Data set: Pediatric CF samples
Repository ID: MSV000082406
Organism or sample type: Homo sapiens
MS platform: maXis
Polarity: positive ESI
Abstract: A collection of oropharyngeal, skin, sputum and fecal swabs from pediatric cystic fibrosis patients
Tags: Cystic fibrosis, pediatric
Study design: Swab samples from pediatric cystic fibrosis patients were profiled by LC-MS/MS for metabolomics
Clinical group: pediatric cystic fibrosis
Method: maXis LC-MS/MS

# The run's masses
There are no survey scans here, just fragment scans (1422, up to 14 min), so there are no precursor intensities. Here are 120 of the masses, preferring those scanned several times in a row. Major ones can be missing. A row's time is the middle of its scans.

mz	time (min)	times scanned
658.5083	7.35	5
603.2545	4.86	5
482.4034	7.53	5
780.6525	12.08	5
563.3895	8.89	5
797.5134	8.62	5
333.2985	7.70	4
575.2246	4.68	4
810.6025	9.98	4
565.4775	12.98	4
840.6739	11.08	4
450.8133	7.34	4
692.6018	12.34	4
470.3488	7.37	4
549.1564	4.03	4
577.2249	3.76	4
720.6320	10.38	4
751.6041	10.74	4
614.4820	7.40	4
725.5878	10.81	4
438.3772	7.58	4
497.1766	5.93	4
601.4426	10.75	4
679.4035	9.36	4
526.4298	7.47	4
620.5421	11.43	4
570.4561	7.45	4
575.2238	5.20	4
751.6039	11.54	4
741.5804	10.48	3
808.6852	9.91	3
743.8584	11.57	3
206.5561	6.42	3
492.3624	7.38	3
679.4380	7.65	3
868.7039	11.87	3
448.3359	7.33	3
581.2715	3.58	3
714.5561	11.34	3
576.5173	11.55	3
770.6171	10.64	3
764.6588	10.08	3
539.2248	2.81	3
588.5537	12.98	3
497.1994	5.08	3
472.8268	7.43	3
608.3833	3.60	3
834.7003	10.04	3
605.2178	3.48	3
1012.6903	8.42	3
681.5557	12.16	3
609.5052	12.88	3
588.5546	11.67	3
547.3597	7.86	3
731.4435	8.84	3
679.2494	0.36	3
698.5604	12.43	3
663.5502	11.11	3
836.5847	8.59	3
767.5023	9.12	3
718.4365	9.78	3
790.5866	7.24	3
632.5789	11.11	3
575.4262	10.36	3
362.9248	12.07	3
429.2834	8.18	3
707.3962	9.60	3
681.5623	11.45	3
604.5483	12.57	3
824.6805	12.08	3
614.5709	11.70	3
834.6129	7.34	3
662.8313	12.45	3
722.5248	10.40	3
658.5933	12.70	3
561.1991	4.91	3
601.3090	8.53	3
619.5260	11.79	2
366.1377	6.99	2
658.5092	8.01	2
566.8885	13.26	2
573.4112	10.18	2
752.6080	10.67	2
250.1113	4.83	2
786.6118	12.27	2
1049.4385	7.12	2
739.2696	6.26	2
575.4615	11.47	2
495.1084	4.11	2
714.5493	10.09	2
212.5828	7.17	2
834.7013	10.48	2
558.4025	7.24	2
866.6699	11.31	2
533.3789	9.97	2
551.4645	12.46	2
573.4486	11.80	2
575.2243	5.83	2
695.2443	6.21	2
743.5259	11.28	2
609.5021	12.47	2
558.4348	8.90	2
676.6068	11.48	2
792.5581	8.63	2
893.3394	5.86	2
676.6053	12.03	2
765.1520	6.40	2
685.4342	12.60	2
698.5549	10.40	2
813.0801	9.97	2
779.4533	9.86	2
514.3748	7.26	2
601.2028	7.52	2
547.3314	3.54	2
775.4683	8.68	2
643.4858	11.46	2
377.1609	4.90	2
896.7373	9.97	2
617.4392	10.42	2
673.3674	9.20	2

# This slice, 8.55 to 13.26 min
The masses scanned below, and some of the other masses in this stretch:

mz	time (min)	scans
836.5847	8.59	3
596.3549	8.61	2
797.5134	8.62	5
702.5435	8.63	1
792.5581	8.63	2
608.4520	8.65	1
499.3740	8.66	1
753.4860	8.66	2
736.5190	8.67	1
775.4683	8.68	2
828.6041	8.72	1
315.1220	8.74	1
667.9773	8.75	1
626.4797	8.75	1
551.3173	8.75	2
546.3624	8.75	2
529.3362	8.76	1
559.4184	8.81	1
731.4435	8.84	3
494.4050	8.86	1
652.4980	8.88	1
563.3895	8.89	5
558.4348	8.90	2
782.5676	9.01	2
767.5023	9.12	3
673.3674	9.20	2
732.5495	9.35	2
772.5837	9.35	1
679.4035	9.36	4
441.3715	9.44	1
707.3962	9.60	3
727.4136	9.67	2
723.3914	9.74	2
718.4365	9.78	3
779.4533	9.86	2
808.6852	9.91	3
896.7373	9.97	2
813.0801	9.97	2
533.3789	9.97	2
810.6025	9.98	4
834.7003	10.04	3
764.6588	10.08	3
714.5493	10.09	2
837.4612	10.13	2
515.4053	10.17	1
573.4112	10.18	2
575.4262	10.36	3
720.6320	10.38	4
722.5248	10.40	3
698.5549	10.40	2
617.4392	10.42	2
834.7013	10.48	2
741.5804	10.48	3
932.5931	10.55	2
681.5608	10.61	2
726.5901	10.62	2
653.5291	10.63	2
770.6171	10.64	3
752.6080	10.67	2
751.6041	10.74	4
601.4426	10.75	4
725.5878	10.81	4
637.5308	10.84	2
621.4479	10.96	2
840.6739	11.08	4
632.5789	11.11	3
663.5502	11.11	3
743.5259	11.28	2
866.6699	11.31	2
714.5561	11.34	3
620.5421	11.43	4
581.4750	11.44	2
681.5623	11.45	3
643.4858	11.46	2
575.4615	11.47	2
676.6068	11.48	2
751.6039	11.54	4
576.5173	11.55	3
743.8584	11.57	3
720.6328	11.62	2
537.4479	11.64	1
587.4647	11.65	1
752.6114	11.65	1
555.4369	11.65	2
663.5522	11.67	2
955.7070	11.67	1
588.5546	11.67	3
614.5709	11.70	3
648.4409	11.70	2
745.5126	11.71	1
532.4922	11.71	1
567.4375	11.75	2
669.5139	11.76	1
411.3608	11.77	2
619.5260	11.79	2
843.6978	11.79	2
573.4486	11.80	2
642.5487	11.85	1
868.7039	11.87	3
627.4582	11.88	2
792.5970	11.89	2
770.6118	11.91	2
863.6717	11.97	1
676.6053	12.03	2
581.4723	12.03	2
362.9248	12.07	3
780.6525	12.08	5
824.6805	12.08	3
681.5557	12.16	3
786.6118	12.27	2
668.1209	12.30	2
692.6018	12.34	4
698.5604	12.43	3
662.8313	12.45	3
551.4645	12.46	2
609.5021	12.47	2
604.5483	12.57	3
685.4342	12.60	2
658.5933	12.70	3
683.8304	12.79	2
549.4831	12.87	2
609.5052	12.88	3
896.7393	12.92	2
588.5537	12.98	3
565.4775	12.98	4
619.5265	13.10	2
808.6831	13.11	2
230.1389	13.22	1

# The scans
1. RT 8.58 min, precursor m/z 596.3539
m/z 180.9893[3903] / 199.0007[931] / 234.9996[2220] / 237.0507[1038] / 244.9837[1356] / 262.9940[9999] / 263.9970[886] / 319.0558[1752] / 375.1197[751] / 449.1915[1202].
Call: Best ion formula, uncertain: C28H55NO10P+.
Peaks:
  319.0558 = C12H16O8P+
  262.9940 = C8H8O8P+
  244.9837 = C8H6O7P+
  237.0507 = C8H14O6P+
  234.9996 = C7H8O7P+
  180.9893 = C4H6O6P+

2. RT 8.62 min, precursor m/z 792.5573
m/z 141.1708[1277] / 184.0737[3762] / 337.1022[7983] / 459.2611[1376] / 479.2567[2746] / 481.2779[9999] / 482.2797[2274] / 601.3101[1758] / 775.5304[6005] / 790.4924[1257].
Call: Neutral losses: NH3 to 775.5304. No formula scored well. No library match.

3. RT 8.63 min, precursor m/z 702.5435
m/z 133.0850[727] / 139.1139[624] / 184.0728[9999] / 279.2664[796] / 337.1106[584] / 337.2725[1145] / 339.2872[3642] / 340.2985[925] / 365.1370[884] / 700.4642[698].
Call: The ion is C39H77NO7P+.
Peaks:
  340.2985 = C24H38N+
  339.2872 = C21H39O3+
  337.2725 = C21H37O3+
  279.2664 = C19H35O+
  184.0728 = C5H15NO4P+

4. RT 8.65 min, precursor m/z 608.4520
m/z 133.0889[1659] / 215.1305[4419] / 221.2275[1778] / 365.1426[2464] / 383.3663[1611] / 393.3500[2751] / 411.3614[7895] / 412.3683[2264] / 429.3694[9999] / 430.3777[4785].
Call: Best ion formula, uncertain: C35H62NO7+. A better scan would help confirm this.
Peaks:
  430.3777 = C29H50O2+•
  429.3694 = C29H49O2+
  412.3683 = C29H48O+•
  411.3614 = C29H47O+
  383.3663 = C28H47+
  215.1305 = C14H17NO+•

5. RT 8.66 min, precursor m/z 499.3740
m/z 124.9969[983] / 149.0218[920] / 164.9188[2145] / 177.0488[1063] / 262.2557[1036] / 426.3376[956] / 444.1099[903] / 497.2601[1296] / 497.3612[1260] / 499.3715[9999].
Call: Best ion formula, uncertain: C30H52NaO4+.

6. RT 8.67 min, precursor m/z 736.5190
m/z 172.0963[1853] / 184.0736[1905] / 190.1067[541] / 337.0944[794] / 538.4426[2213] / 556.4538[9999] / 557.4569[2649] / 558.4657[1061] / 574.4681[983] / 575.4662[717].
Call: C38H74NO12+; most likely C38H73NO12 as [M+H]+. No structure assigned.
Peaks:
  575.4662 = C36H63O5+
  574.4681 = C32H64NO7+
  556.4538 = C32H62NO6+
  538.4426 = C32H60NO5+
  190.1067 = C8H16NO4+
  172.0963 = C8H14NO3+
Chance of each structure for C38H73NO12 [M+H]+:
  CCCCCCCCCCCCCCCCCCCCCCC(O)C(=O)NC(COC1OC(CO)C(O)C(O)C1O)C(O)C(O)CCCC(=O)O (in silico), p=0.13
  other, p=0.87

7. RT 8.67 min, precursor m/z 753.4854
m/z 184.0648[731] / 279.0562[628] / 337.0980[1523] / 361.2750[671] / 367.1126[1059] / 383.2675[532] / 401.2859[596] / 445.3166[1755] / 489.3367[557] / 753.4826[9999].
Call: Best ion formula, uncertain: C39H69N4O8S+. Another ion of the same compound would help confirm this.
Peaks:
  753.4826 = precursor
  401.2859 = C26H41OS+
  361.2750 = C20H41O3S+
  279.0562 = C7H11N4O8+

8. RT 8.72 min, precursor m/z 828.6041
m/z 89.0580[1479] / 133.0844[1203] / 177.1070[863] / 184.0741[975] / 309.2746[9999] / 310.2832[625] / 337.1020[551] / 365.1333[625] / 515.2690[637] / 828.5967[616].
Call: Best ion formula, uncertain: C42H86NO14+. A better scan would help confirm this. Much of the strong signal is not assigned to this ion.

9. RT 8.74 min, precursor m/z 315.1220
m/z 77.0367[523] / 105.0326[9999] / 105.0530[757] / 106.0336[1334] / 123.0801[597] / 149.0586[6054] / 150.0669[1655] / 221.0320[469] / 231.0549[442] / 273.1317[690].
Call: Likely Diethylene glycol dibenzoate, O=C(OCCOCCOC(=O)c1ccccc1)c1ccccc1 or a close isomer (C18H18O5, [M+H]+).
Peaks:
  150.0669 = C9H10O2+•
  149.0586 = C9H9O2+
  123.0801 = C8H11O+
  105.0326 = C7H5O+
Chance of each structure for C18H18O5 [M+H]+:
  Diethylene glycol dibenzoate, O=C(OCCOCCOC(=O)c1ccccc1)c1ccccc1, p=0.48
  other, p=0.52

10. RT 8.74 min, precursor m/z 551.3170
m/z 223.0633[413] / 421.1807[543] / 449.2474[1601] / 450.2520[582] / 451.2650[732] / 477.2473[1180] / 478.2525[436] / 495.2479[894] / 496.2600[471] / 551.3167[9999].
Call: Best ion formula, uncertain: C28H48NaO9+. Another ion of the same compound would help confirm this.

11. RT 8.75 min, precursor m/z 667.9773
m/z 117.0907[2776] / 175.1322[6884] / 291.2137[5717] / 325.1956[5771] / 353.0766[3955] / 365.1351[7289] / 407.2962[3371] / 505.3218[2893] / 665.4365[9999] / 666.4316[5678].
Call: By mass alone: 117.0907 C6H13O2+. No formula scored well. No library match.

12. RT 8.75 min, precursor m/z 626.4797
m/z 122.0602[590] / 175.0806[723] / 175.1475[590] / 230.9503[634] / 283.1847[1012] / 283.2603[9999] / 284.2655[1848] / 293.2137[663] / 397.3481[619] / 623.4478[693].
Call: Best ion formula, uncertain: C32H68NO10+. A better scan would help confirm this. Much of the strong signal is not assigned to this ion.

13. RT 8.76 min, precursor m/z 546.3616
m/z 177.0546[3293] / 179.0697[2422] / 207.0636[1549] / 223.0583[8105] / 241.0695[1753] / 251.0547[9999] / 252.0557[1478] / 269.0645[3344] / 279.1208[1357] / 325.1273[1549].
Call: C28H52NO9+; most likely C28H48O9 as [M+NH4]+. No structure assigned.
Peaks:
  279.1208 = C15H19O5+
  269.0645 = C12H13O7+
  251.0547 = C12H11O6+
  241.0695 = C11H13O6+
  223.0583 = C11H11O5+
  207.0636 = C11H11O4+
  179.0697 = C10H11O3+
  177.0546 = C10H9O3+

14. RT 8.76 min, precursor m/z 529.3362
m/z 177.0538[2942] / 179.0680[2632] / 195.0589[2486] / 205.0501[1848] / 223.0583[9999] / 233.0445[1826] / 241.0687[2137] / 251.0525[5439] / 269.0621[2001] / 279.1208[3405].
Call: Appears at about the same time as scan 13, and together they fit one molecule, C28H48O9, as [M+NH4]+ there and [M+H]+ here. So this ion is probably C28H49O9+.
Peaks:
  279.1208 = C15H19O5+
  233.0445 = C12H9O5+
  223.0583 = C11H11O5+
  177.0538 = C10H9O3+

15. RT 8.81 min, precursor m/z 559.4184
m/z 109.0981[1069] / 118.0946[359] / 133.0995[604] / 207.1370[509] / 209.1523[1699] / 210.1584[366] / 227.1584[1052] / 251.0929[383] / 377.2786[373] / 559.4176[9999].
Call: No formula scored well. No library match.

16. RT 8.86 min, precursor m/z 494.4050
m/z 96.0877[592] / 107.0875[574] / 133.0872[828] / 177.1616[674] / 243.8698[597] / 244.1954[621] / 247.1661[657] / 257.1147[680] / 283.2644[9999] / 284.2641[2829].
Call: Best ion formula, uncertain: C26H56NO7+. A better scan would help confirm this. Much of the strong signal is not assigned to this ion.

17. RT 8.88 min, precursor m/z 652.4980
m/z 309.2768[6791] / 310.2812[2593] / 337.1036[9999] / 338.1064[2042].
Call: The ion is C34H70NO10+.

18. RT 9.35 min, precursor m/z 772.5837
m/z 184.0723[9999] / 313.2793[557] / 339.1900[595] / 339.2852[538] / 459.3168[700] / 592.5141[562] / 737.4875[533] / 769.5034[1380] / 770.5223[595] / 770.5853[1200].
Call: The ion is C43H83NO8P+. Likely class: Glycerophospholipids.
Peaks:
  184.0723 = C5H15NO4P+

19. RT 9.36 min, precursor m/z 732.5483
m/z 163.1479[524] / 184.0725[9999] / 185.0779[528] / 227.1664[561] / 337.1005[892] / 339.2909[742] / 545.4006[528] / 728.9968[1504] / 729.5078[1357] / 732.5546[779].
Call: Level 3: PC 32:1 | C40H78NO8P | [M+H]+.
Peaks:
  732.5546 = precursor
  184.0725 = C5H15NO4P+
  163.1479 = C12H19+

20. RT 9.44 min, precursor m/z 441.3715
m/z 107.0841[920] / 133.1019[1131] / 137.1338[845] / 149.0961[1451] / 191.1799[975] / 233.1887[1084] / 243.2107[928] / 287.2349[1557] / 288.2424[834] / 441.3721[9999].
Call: C30H49O2+; most likely C30H48O2 as [M+H]+. No structure assigned. Likely class: Prenol lipids.
Peaks:
  441.3721 = precursor
  288.2424 = C20H32O+•
  287.2349 = C20H31O+
  243.2107 = C18H27+
  233.1887 = C16H25O+
  191.1799 = C14H23+
  149.0961 = C10H13O+
Chance of each structure for C30H48O2 [M+H]+:
  11-oxo-alpha-amyrin, CC1CCC2(C)CCC3(C)C(=CC(=O)C4C5(C)CCC(O)C(C)(C)C5CCC43C)C2C1C, p=0.20
  11-oxo-beta-amyrin, CC1(C)CCC2(C)CCC3(C)C(=CC(=O)C4C5(C)CCC(O)C(C)(C)C5CCC43C)C2C1, p=0.11
  22-Hydoxy-2-hopen-1-one, CC(C)(O)C1CCC2(C)C1CCC1(C)C2CCC2C3(C)C(=O)C=CC(C)(C)C3CCC21C, p=0.03
  other, p=0.66

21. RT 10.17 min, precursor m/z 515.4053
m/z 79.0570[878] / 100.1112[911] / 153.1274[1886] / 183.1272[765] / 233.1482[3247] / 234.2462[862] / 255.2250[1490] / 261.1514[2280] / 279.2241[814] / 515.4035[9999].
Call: By mass alone: 153.1274 C10H17O+, 100.1112 C6H14N+. No formula scored well. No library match.

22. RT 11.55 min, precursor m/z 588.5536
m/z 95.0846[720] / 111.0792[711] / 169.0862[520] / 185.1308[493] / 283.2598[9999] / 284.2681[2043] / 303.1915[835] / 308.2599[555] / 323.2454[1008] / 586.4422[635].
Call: Best ion formula, uncertain: C35H74NO5+. Much of the strong signal is not assigned to this ion.

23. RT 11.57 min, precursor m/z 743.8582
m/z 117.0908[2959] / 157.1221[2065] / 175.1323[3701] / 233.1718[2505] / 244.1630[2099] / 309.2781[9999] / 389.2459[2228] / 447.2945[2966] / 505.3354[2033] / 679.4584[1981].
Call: By mass alone: 157.1221 C9H17O2+, 117.0908 C6H13O2+. No formula scored well. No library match.

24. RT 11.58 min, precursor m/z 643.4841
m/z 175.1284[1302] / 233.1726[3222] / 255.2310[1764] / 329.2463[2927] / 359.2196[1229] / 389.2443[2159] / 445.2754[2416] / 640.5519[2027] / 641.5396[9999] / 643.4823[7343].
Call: No formula scored well. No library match.

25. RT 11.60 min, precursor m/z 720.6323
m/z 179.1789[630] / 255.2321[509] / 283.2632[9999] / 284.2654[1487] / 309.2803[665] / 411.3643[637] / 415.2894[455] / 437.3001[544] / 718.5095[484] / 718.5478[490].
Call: [M+NH4]+ of C41H82O8; a weak lead is CCCCCCCCCCCCCCCC(=O)OCCOCCOCCOCCOCCOCCOCCCCCCCCCCCCC or something close to it. A better scan would help confirm this.
Peaks:
  283.2632 = C18H35O2+
  255.2321 = C16H31O2+
  179.1789 = C13H23+

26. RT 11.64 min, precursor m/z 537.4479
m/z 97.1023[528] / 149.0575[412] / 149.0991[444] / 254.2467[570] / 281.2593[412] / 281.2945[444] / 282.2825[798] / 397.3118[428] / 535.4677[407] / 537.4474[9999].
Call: Best ion formula, uncertain: C31H62NaO5+. Another ion of the same compound would help confirm this.

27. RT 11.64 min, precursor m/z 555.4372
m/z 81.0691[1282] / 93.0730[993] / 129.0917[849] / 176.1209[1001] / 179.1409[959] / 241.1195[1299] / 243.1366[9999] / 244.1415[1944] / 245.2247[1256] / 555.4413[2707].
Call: Best ion formula, uncertain: C31H59N2O6+. A better scan would help confirm this.
Peaks:
  555.4413 = precursor
  245.2247 = C18H29+
  243.1366 = C16H19O2+
  81.0691 = C6H9+
Chance of each structure for C31H58N2O6 [M+H]+:
  CCCCCCCCCCCCCCCC(=O)NC(CCC(=O)NCCCCCC(=O)O)C(=O)OC(C)(C)C, p=0.13
  CCCCCCCCCCCCCCCC(=O)NC(CCC(=O)NC(CCCC)C(=O)O)C(=O)OC(C)(C)C, p=0.11
  other, p=0.76

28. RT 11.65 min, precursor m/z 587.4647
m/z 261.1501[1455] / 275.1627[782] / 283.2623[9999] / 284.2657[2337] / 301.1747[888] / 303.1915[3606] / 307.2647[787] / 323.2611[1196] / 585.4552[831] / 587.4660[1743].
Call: The ion is C37H63O5+. A better scan would help confirm this.
Peaks:
  587.4660 = precursor
  283.2623 = C18H35O2+
  275.1627 = C17H23O3+

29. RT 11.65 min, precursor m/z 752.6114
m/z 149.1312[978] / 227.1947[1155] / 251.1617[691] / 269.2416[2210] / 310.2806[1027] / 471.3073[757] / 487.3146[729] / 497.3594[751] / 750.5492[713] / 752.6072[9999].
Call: By mass alone: 149.1312 C11H17+. No formula scored well. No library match.

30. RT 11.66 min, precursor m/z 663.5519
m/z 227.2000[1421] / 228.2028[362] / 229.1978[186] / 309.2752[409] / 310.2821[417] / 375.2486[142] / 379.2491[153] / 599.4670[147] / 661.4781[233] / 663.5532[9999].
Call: Best ion formula, uncertain: C41H75O6+. A better scan would help confirm this.

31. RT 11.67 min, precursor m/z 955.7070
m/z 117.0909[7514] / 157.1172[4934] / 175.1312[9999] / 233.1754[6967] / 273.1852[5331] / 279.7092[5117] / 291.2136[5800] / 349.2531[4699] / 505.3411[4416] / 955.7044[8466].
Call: By mass alone: 117.0909 C6H13O2+. No formula scored well. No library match.

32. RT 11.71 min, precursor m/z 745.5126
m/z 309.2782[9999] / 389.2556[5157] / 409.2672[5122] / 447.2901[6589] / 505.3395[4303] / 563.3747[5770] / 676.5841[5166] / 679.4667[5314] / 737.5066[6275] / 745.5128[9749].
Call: No formula scored well. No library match.

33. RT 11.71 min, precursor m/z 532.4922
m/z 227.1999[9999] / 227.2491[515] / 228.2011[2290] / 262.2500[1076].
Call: [M+NH4]+ of C31H62O5; a weak lead is 2-[2-(2-tridecoxyethoxy)ethoxy]ethyl dodecanoate, CCCCCCCCCCCCCOCCOCCOCCOC(=O)CCCCCCCCCCC or something close to it. A better scan would help confirm this.
Peaks:
  227.1999 = C14H27O2+

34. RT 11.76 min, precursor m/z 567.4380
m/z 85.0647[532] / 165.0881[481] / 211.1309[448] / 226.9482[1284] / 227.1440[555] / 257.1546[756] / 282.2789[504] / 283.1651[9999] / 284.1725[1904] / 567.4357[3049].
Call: Best ion formula, uncertain: C37H59O4+. A better scan would help confirm this. Much of the strong signal is not assigned to this ion.

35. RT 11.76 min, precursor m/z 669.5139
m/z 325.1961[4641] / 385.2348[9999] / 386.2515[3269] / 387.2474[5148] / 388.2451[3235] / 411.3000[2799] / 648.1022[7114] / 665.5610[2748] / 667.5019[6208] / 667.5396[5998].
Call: No formula scored well. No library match.

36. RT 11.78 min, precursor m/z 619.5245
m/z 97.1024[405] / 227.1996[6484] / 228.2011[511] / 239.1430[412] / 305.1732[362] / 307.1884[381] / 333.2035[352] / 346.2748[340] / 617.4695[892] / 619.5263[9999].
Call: Best ion formula, uncertain: C39H71O5+.
Peaks:
  619.5263 = precursor
  333.2035 = C20H29O4+
  307.1884 = C18H27O4+
  305.1732 = C18H25O4+
  239.1430 = C17H19O+
  227.1996 = C14H27O2+

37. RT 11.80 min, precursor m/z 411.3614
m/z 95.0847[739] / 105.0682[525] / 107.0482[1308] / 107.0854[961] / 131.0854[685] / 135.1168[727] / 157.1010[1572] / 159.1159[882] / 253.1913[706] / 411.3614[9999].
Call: The ion is C29H47O+.

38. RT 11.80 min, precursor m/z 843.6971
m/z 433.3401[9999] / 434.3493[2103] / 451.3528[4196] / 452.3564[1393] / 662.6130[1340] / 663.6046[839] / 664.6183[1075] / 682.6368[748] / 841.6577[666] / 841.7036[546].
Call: Best ion formula, uncertain: C58H92NaO2+.

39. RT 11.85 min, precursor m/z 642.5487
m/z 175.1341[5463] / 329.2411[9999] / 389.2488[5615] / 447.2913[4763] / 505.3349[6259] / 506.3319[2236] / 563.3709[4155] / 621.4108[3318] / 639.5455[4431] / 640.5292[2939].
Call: No formula scored well. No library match.

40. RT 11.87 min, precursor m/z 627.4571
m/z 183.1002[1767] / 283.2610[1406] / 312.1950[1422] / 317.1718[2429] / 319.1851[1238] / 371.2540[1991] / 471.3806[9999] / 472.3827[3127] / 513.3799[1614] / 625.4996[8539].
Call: Best ion formula, uncertain: C37H64NaO6+. Another ion of the same compound would help confirm this.
Peaks:
  371.2540 = C22H36NaO3+
  317.1718 = C17H26NaO4+
  283.2610 = C18H35O2+
  183.1002 = C10H15O3+

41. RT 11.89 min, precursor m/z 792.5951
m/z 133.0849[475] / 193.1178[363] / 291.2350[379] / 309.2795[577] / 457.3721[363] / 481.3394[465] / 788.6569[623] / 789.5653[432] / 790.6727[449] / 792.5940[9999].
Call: The ion is C44H83NNaO9+. Another ion of the same compound would help confirm this.
Peaks:
  792.5940 = precursor
  481.3394 = C27H47NO6+•
  309.2795 = C20H37O2+

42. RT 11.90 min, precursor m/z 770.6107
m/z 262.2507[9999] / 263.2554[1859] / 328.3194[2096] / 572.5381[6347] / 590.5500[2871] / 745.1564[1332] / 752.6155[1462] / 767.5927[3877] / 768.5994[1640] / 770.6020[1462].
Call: The ion is C44H84NO9+.

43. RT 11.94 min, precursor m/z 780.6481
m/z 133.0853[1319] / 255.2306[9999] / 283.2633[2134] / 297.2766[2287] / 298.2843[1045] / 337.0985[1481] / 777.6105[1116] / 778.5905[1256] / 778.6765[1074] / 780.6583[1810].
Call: No formula scored well. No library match.

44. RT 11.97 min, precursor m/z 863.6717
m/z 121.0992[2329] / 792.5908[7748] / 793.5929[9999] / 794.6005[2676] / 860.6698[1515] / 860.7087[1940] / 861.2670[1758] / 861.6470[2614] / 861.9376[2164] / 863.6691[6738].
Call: No formula scored well. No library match.

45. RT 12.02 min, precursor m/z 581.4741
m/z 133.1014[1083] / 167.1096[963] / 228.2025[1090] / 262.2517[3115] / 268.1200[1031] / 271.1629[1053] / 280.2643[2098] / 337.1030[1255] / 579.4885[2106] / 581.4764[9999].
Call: Best ion formula, uncertain: C33H66NaO6+. Another ion of the same compound would help confirm this.

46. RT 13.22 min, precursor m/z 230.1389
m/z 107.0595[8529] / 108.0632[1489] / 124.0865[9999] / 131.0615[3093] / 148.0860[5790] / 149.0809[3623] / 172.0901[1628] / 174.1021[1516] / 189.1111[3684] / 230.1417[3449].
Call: The ion is C12H16N5+. Likely class: Diazines.
Peaks:
  230.1417 = precursor
  174.1021 = C10H12N3+ (C2H4N2 lost)
  149.0809 = C7H9N4+ (C5H7N lost)
  148.0860 = C8H10N3+ (C4H6N2 lost)
  124.0865 = C6H10N3+
  107.0595 = C6H7N2+

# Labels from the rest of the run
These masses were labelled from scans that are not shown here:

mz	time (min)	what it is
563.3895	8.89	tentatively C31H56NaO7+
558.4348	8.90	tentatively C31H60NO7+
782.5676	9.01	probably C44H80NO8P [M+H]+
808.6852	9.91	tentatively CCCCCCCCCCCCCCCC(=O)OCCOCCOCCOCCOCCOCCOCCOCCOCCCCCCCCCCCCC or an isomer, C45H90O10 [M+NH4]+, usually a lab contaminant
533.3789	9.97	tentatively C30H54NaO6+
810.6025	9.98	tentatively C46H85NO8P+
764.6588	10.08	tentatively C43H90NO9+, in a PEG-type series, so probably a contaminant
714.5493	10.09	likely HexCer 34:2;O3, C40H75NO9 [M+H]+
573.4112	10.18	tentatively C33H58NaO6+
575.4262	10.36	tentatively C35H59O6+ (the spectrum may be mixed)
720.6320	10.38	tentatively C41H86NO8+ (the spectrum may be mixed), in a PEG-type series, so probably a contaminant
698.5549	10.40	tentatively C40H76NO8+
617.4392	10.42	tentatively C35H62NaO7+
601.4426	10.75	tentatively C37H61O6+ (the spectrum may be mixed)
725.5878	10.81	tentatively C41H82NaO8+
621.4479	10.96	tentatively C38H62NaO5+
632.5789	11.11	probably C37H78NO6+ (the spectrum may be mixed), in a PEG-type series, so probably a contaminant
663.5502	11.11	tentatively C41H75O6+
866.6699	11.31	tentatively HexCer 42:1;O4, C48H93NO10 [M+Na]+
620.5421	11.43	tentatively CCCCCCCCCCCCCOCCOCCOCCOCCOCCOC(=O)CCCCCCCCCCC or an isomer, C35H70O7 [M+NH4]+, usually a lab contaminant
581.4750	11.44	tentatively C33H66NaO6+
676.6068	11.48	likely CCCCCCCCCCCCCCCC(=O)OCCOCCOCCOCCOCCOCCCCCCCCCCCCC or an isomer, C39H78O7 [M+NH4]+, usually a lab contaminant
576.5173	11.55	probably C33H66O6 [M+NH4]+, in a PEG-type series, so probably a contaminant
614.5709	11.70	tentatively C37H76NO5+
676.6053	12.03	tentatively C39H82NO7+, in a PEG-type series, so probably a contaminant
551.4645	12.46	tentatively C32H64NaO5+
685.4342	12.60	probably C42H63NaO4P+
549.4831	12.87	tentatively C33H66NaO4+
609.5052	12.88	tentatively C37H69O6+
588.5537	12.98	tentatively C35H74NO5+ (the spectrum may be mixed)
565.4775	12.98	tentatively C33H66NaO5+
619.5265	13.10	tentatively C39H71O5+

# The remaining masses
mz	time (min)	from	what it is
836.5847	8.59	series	probably an ethoxylated polymer, one of a series with steps of C2H4O
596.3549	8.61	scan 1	tentatively C28H55NO10P+
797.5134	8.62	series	probably an ethoxylated polymer, one of a series with steps of C2H4O
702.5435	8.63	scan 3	C39H77NO7P+
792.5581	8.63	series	probably an ethoxylated polymer, one of a series with steps of C2H4O
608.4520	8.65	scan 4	tentatively C35H62NO7+
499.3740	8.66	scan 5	tentatively C30H52NaO4+
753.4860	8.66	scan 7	tentatively C39H69N4O8S+
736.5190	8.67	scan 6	probably C38H73NO12 [M+H]+
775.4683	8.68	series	probably an ethoxylated polymer, one of a series with steps of C2H4O
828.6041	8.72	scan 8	tentatively C42H86NO14+ (the spectrum may be mixed)
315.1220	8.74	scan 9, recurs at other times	likely Diethylene glycol dibenzoate or an isomer, C18H18O5 [M+H]+, usually a lab contaminant (perhaps background, or a peak's tail)
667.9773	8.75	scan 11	unlabelled
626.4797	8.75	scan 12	tentatively C32H68NO10+ (the spectrum may be mixed)
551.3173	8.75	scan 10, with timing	probably [M+Na]+ of the molecule that gives 546.3624 (C28H48O9)
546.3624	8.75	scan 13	probably C28H48O9 [M+NH4]+
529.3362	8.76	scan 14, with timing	probably [M+H]+ of the molecule that gives 546.3624 (C28H48O9)
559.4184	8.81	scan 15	unlabelled
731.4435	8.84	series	probably an ethoxylated polymer, one of a series with steps of C2H4O
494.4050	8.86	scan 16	tentatively C26H56NO7+ (the spectrum may be mixed)
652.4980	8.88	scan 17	probably C34H70NO10+
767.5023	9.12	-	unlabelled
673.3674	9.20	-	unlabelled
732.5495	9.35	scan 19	PC 32:1, C40H78NO8P [M+H]+
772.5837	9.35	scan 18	C43H83NO8P+
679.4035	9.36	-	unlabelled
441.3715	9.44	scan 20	probably C30H48O2 [M+H]+
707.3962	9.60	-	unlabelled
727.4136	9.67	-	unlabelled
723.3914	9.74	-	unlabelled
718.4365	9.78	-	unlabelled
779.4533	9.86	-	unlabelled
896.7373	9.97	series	probably an ethoxylated polymer, one of a series with steps of C2H4O
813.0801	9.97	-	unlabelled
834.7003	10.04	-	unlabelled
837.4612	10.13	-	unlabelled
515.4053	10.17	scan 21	unlabelled
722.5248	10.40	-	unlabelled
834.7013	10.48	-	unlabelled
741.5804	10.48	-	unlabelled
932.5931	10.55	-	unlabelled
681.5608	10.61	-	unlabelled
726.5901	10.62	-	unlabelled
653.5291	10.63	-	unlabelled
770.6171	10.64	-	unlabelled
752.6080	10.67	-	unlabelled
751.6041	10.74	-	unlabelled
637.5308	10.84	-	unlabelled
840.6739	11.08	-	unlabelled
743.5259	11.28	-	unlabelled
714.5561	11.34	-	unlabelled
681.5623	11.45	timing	probably [M+Na]+ of the molecule that gives 676.6068 (C39H78O7), usually a lab contaminant
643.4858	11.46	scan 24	unlabelled
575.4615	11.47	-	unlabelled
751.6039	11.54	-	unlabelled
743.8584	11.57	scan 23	unlabelled
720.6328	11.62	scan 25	tentatively CCCCCCCCCCCCCCCC(=O)OCCOCCOCCOCCOCCOCCOCCCCCCCCCCCCC or an isomer, C41H82O8 [M+NH4]+, usually a lab contaminant
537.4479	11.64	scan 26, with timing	probably [M+Na]+ of the molecule that gives 532.4922 (C31H62O5), usually a lab contaminant
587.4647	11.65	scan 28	probably C37H63O5+
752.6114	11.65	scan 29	unlabelled
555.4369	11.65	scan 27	tentatively C31H59N2O6+
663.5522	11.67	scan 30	tentatively C41H75O6+
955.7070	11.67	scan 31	unlabelled
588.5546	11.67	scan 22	tentatively C35H74NO5+ (the spectrum may be mixed), in a PEG-type series, so probably a contaminant
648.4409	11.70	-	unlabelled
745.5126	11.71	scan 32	unlabelled
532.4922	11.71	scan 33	tentatively 2-[2-(2-tridecoxyethoxy)ethoxy]ethyl dodecanoate or an isomer, C31H62O5 [M+NH4]+, usually a lab contaminant
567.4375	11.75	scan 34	tentatively C37H59O4+ (the spectrum may be mixed)
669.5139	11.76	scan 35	unlabelled
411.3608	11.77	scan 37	probably C29H47O+
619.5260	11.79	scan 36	tentatively C39H71O5+
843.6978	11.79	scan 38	tentatively C58H92NaO2+
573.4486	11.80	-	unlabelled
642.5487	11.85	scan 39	unlabelled
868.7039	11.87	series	probably an ethoxylated polymer, one of a series with steps of C2H4O
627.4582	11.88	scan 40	tentatively C37H64NaO6+
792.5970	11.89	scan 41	probably C44H83NNaO9+
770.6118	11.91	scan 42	probably C44H84NO9+
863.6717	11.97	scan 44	unlabelled
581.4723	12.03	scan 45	tentatively C33H66NaO6+
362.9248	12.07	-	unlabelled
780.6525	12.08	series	probably an ethoxylated polymer, one of a series with steps of C2H4O
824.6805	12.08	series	probably an ethoxylated polymer, one of a series with steps of C2H4O
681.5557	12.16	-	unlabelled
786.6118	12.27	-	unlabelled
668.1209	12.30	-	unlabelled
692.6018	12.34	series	probably an ethoxylated polymer, one of a series with steps of C2H4O
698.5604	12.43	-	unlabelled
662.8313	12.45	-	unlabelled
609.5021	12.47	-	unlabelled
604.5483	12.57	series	probably an ethoxylated polymer, one of a series with steps of C2H4O
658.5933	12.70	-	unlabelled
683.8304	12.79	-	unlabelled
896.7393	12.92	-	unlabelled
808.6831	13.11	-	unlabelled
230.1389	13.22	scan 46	C12H16N5+

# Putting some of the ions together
- At 8.75 min, 3 masses probably come from one molecule, C28H48O9: 546.3624 [M+NH4]+, 529.3362 [M+H]+ and 551.3173 [M+Na]+.
- At 11.48 min, 2 masses probably come from one molecule, likely CCCCCCCCCCCCCCCC(=O)OCCOCCOCCOCCOCCOCCCCCCCCCCCCC or an isomer (C39H78O7), usually a lab contaminant: 676.6068 [M+NH4]+ and 681.5623 [M+Na]+.
- At 11.71 min, 2 masses probably come from one molecule, tentatively 2-[2-(2-tridecoxyethoxy)ethoxy]ethyl dodecanoate or an isomer (C31H62O5), usually a lab contaminant: 532.4922 [M+NH4]+ and 537.4479 [M+Na]+.